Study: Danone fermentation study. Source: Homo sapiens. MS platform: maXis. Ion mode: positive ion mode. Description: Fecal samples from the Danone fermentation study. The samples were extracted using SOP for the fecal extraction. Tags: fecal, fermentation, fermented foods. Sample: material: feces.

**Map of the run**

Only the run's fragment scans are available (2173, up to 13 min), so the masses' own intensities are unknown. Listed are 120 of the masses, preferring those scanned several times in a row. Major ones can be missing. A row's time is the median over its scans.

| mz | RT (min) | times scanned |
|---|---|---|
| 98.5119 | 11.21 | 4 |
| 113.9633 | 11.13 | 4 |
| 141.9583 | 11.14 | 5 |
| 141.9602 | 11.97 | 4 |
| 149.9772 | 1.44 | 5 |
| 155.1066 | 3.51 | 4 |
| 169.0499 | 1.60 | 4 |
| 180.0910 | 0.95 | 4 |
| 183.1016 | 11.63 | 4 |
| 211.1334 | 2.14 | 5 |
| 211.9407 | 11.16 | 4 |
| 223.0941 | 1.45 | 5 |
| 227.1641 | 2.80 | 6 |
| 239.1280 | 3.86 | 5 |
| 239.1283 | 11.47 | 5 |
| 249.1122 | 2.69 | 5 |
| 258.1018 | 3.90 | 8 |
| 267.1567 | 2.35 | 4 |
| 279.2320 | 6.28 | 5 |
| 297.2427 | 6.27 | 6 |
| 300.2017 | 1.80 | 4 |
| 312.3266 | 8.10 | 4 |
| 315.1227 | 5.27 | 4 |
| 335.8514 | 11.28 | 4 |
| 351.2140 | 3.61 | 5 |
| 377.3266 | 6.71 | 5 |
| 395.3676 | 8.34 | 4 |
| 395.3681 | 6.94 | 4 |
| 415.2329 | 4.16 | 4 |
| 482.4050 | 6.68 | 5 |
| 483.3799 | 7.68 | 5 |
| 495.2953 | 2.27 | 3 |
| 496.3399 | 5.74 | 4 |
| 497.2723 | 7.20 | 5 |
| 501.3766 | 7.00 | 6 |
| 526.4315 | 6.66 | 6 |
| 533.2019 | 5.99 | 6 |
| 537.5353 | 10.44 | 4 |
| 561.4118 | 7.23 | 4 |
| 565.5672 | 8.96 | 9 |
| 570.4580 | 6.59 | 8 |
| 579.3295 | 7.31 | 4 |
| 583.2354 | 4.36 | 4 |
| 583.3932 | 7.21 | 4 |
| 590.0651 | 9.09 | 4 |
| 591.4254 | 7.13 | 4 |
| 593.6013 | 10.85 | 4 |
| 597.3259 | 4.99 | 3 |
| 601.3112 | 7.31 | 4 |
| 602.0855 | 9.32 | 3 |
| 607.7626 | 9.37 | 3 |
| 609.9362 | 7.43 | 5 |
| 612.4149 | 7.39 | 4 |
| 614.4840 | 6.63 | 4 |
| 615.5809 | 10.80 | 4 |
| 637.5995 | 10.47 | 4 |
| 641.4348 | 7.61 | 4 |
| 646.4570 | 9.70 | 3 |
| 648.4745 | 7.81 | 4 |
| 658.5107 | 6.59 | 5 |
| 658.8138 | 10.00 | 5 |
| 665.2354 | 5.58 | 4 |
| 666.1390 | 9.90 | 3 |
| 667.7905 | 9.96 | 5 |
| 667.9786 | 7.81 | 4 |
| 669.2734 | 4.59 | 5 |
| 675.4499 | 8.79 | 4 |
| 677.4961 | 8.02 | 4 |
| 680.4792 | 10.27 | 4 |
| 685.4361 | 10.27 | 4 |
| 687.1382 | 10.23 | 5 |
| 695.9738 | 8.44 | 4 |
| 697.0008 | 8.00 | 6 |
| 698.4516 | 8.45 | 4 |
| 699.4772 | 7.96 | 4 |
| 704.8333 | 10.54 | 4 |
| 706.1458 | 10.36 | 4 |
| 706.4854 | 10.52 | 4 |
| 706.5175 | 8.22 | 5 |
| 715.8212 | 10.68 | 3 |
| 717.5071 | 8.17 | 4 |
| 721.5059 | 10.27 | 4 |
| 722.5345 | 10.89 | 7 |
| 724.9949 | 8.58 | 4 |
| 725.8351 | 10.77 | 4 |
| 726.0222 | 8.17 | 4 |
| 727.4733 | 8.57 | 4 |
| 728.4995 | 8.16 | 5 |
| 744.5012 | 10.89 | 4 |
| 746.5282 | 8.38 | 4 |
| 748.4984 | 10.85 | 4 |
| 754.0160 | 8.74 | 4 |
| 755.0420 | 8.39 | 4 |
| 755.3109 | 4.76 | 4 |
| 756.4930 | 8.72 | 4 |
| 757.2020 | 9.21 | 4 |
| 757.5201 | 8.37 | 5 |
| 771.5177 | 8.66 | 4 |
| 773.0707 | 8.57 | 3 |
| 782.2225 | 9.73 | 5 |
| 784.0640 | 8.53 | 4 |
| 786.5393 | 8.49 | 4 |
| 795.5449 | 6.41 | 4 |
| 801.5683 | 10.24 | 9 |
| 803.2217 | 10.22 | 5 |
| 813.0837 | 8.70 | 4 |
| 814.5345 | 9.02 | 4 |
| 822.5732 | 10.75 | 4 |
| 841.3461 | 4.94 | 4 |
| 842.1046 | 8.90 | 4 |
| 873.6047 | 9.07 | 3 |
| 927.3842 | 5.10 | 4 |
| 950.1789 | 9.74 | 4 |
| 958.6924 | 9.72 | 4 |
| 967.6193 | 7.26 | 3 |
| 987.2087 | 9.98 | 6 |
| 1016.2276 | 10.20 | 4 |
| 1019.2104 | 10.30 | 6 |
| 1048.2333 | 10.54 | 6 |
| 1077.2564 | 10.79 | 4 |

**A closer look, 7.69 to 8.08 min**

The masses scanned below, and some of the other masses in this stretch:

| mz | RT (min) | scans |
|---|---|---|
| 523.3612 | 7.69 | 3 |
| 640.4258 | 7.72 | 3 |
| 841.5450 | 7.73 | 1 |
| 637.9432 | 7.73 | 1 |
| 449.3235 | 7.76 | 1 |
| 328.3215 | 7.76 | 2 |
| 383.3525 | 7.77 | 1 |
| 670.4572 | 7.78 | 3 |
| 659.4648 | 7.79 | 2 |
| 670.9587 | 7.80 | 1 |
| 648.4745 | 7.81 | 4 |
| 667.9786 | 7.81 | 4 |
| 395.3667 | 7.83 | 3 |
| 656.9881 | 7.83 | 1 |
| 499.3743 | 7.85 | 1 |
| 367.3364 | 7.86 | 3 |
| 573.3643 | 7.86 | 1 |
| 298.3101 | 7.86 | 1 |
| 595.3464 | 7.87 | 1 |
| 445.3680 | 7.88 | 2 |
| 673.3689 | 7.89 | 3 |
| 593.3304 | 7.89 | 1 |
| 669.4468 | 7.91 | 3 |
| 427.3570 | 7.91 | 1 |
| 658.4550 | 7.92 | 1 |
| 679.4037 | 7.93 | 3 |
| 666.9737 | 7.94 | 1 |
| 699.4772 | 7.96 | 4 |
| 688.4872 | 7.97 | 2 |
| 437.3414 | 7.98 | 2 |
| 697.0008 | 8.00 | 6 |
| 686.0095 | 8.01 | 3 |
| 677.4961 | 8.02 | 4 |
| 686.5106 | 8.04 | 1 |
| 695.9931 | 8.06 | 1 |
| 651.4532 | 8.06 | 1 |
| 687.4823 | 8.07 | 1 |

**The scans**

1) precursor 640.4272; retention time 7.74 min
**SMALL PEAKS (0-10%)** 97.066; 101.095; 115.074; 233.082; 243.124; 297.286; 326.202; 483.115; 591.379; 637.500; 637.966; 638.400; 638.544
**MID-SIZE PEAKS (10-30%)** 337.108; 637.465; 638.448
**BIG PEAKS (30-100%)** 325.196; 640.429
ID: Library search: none. No confident formula. Low-mass fragments fit 97.066 C6H9O+.

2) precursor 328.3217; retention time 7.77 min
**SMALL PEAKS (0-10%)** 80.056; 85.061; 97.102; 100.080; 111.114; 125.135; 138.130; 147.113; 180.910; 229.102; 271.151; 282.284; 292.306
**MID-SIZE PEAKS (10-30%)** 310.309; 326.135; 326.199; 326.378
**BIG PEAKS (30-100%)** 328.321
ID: Tentative composition C20H42NO2+.

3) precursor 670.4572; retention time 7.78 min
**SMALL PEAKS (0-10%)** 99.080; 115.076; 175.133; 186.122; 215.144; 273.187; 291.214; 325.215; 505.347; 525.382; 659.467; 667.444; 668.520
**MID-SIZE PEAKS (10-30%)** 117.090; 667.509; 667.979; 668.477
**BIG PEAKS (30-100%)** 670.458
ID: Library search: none. No confident formula. Low-mass fragments fit 115.076 C6H11O2+.

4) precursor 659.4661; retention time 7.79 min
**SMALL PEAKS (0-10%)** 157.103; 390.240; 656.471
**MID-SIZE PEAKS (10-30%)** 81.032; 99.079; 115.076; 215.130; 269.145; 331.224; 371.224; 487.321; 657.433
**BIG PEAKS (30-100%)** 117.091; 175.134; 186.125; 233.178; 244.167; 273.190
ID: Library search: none. No confident formula. Low-mass fragments fit 115.076 C6H11O2+.

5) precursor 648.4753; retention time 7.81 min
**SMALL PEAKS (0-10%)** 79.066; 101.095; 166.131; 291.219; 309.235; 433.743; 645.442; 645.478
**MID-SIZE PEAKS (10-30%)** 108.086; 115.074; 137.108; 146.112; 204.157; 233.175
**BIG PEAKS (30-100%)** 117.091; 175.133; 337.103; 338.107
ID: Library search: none. No confident formula. Low-mass fragments fit 137.108 C8H13N2+, 117.091 C6H13O2+.

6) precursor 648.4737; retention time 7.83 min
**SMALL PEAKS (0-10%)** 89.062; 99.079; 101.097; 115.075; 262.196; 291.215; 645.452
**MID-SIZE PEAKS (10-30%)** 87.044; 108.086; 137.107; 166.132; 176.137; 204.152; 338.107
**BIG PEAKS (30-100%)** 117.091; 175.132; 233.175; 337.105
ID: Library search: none. No confident formula. Low-mass fragments fit 137.107 C8H13N2+, 87.044 C4H7O2+.

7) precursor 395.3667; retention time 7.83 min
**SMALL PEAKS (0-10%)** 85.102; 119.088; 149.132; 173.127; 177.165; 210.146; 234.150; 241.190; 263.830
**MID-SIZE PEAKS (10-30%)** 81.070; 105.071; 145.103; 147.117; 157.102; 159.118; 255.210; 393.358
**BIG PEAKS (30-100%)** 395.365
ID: Tentative composition C29H47+.

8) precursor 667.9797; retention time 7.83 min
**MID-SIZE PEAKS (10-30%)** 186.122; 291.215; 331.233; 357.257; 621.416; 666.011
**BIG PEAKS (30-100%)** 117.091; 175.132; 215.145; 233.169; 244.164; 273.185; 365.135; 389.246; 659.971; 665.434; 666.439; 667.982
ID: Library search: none. No confident formula. Low-mass fragments fit 117.091 C6H13O2+.

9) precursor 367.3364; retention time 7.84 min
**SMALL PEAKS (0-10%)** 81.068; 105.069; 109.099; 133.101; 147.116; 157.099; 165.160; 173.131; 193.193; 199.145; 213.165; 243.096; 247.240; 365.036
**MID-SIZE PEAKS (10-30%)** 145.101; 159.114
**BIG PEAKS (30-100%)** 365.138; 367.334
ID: Ion formula C27H43+; adduct and structure open. This scan alone may not settle the call.

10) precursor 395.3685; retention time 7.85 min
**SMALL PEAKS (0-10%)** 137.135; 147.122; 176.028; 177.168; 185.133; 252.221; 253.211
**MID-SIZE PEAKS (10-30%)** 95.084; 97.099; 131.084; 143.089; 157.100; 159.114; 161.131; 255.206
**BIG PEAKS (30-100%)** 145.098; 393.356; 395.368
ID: Tentative composition C29H47+. This scan alone may not settle the call.

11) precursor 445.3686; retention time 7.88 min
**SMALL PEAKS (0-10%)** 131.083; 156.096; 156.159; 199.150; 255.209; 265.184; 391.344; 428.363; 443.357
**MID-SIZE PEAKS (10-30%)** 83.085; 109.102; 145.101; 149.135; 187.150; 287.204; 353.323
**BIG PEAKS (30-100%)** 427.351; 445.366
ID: Ion formula C29H49O3+; adduct and structure open. This scan alone may not settle the call.

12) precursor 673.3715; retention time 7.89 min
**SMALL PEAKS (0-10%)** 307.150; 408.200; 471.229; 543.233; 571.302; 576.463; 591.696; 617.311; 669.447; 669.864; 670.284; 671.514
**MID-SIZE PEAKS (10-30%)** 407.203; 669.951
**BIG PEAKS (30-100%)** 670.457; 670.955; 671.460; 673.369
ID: Tentative composition C39H54NaO8+. This ion alone may not settle the call. Much of the strong signal is not assigned to this ion.

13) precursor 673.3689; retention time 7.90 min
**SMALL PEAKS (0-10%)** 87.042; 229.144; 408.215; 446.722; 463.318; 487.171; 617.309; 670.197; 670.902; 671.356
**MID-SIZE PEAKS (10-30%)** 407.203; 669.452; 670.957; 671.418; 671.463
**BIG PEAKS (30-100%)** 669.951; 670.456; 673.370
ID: Tentative composition C39H54NaO8+. This ion alone may not settle the call. Much of the strong signal is not assigned to this ion.

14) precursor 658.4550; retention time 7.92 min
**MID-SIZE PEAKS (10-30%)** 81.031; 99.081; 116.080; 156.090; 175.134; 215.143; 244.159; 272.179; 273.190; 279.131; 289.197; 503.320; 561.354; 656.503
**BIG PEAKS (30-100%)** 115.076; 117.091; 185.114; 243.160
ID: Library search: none. No confident formula. Low-mass fragments fit 117.091 C6H13O2+, 115.076 C6H11O2+.

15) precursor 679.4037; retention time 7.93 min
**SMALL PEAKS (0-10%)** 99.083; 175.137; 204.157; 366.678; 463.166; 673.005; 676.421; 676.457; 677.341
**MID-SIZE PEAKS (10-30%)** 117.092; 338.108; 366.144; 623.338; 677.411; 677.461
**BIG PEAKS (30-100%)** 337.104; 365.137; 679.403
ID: Tentative composition C37H59O11+. This scan alone may not settle the call. Confidence 0.78.
Annotated peaks: 679.403 C37H59O11+ (precursor); 366.144 C22H22O5+•; 365.137 C22H21O5+; 117.092 C6H13O2+

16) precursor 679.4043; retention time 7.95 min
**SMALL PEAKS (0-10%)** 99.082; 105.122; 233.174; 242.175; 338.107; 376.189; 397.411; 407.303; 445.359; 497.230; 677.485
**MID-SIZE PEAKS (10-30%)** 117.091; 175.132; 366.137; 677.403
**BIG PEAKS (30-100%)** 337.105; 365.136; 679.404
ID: Tentative composition C37H59O11+. This scan alone may not settle the call.

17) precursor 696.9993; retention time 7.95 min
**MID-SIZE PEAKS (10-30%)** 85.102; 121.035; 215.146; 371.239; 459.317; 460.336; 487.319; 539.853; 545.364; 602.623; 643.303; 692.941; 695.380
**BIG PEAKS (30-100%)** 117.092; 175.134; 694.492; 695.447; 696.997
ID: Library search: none. No confident formula. Low-mass fragments fit 117.092 C6H13O2+.

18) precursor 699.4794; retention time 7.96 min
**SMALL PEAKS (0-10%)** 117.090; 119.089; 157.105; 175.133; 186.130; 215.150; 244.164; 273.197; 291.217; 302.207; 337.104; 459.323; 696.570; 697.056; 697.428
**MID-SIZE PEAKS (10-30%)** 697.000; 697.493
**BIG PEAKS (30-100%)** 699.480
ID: Tentative composition C40H68NaO8+. This ion alone may not settle the call.

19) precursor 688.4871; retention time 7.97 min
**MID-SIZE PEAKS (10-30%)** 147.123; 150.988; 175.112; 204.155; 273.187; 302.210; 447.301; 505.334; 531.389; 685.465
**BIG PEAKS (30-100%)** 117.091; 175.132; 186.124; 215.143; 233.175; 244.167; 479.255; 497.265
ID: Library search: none. No confident formula. Low-mass fragments fit 147.123 C5H15N4O+, 117.091 C6H13O2+.

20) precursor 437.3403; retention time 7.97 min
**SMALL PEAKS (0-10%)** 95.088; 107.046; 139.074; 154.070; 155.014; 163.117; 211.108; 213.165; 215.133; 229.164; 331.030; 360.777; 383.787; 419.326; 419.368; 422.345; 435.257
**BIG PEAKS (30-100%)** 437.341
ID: Tentative composition C30H45O2+. This scan alone may not settle the call.

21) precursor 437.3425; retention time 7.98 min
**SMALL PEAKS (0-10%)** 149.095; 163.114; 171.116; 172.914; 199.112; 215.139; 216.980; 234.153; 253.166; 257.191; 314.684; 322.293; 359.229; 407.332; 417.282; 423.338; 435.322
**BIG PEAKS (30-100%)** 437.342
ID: Tentative composition C30H45O2+. This scan alone may not settle the call.

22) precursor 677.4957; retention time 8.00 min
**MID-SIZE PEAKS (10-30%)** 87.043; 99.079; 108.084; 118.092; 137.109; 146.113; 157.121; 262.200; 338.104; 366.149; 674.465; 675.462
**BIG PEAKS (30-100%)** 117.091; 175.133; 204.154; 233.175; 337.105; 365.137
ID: Tentative composition C40H69O8+. This scan alone may not settle the call.

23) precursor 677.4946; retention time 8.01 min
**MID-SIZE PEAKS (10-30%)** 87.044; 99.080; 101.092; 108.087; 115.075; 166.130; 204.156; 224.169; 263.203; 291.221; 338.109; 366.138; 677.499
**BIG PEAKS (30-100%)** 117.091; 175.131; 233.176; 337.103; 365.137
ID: Tentative composition C40H69O8+. This scan alone may not settle the call.

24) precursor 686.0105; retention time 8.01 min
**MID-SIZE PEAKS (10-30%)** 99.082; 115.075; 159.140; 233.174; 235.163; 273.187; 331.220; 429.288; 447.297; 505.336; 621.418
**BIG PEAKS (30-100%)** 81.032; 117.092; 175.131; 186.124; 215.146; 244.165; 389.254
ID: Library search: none. No confident formula. Low-mass fragments fit 117.092 C6H13O2+.

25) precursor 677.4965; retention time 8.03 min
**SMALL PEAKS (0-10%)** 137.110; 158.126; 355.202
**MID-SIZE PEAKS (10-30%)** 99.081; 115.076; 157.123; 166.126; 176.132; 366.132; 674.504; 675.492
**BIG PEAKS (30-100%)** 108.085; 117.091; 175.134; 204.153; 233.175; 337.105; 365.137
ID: Tentative composition C40H69O8+. This scan alone may not settle the call.

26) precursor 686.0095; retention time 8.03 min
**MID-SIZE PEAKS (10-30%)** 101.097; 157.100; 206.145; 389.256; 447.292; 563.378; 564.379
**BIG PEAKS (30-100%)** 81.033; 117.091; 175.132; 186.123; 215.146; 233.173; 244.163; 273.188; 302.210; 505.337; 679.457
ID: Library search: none. No confident formula. Low-mass fragments fit 157.100 C12H13+, 117.091 C6H13O2+, 101.097 C6H13O+.

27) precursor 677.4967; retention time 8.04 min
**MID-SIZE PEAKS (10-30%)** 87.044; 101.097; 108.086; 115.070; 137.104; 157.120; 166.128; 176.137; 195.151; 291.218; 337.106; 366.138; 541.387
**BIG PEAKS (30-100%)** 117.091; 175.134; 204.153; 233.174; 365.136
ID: Tentative composition C40H69O8+. This scan alone may not settle the call.

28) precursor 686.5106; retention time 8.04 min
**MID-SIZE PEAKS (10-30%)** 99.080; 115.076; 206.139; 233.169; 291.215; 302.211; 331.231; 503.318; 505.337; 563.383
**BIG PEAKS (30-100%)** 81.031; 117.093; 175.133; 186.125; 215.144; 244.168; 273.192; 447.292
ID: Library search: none. No confident formula. Low-mass fragments fit 115.076 C6H11O2+.

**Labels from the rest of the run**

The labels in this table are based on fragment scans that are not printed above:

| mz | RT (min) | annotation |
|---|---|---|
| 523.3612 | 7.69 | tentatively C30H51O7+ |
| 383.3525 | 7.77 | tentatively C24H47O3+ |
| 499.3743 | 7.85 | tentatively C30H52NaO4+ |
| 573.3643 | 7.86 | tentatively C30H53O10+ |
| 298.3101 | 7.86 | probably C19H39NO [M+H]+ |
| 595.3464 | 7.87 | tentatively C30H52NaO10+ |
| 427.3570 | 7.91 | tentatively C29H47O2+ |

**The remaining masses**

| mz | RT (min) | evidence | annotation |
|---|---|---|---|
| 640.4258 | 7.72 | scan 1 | unknown |
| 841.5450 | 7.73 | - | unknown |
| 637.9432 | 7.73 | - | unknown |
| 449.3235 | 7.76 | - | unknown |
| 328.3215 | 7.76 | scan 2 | tentatively C20H42NO2+ |
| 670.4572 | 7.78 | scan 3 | unknown |
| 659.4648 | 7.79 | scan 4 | unknown |
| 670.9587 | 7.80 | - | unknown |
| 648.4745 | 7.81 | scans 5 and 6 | unknown |
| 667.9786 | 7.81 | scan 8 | unknown |
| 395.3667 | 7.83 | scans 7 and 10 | tentatively C29H47+ |
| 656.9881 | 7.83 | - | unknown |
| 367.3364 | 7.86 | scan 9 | probably C27H43+ |
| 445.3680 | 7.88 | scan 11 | probably C29H49O3+ |
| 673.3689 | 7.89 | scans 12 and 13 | tentatively C39H54NaO8+ (the spectrum may be mixed) |
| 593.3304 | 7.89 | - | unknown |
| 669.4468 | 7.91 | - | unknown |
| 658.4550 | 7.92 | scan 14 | unknown |
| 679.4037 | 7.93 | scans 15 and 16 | tentatively C37H59O11+ |
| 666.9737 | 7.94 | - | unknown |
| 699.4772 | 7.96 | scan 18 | tentatively C40H68NaO8+ |
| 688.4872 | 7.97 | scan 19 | unknown |
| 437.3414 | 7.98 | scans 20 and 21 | tentatively C30H45O2+ |
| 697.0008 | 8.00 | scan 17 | unknown |
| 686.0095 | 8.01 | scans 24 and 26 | unknown |
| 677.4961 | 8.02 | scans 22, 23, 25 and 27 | tentatively C40H69O8+ |
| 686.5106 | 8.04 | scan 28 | unknown |
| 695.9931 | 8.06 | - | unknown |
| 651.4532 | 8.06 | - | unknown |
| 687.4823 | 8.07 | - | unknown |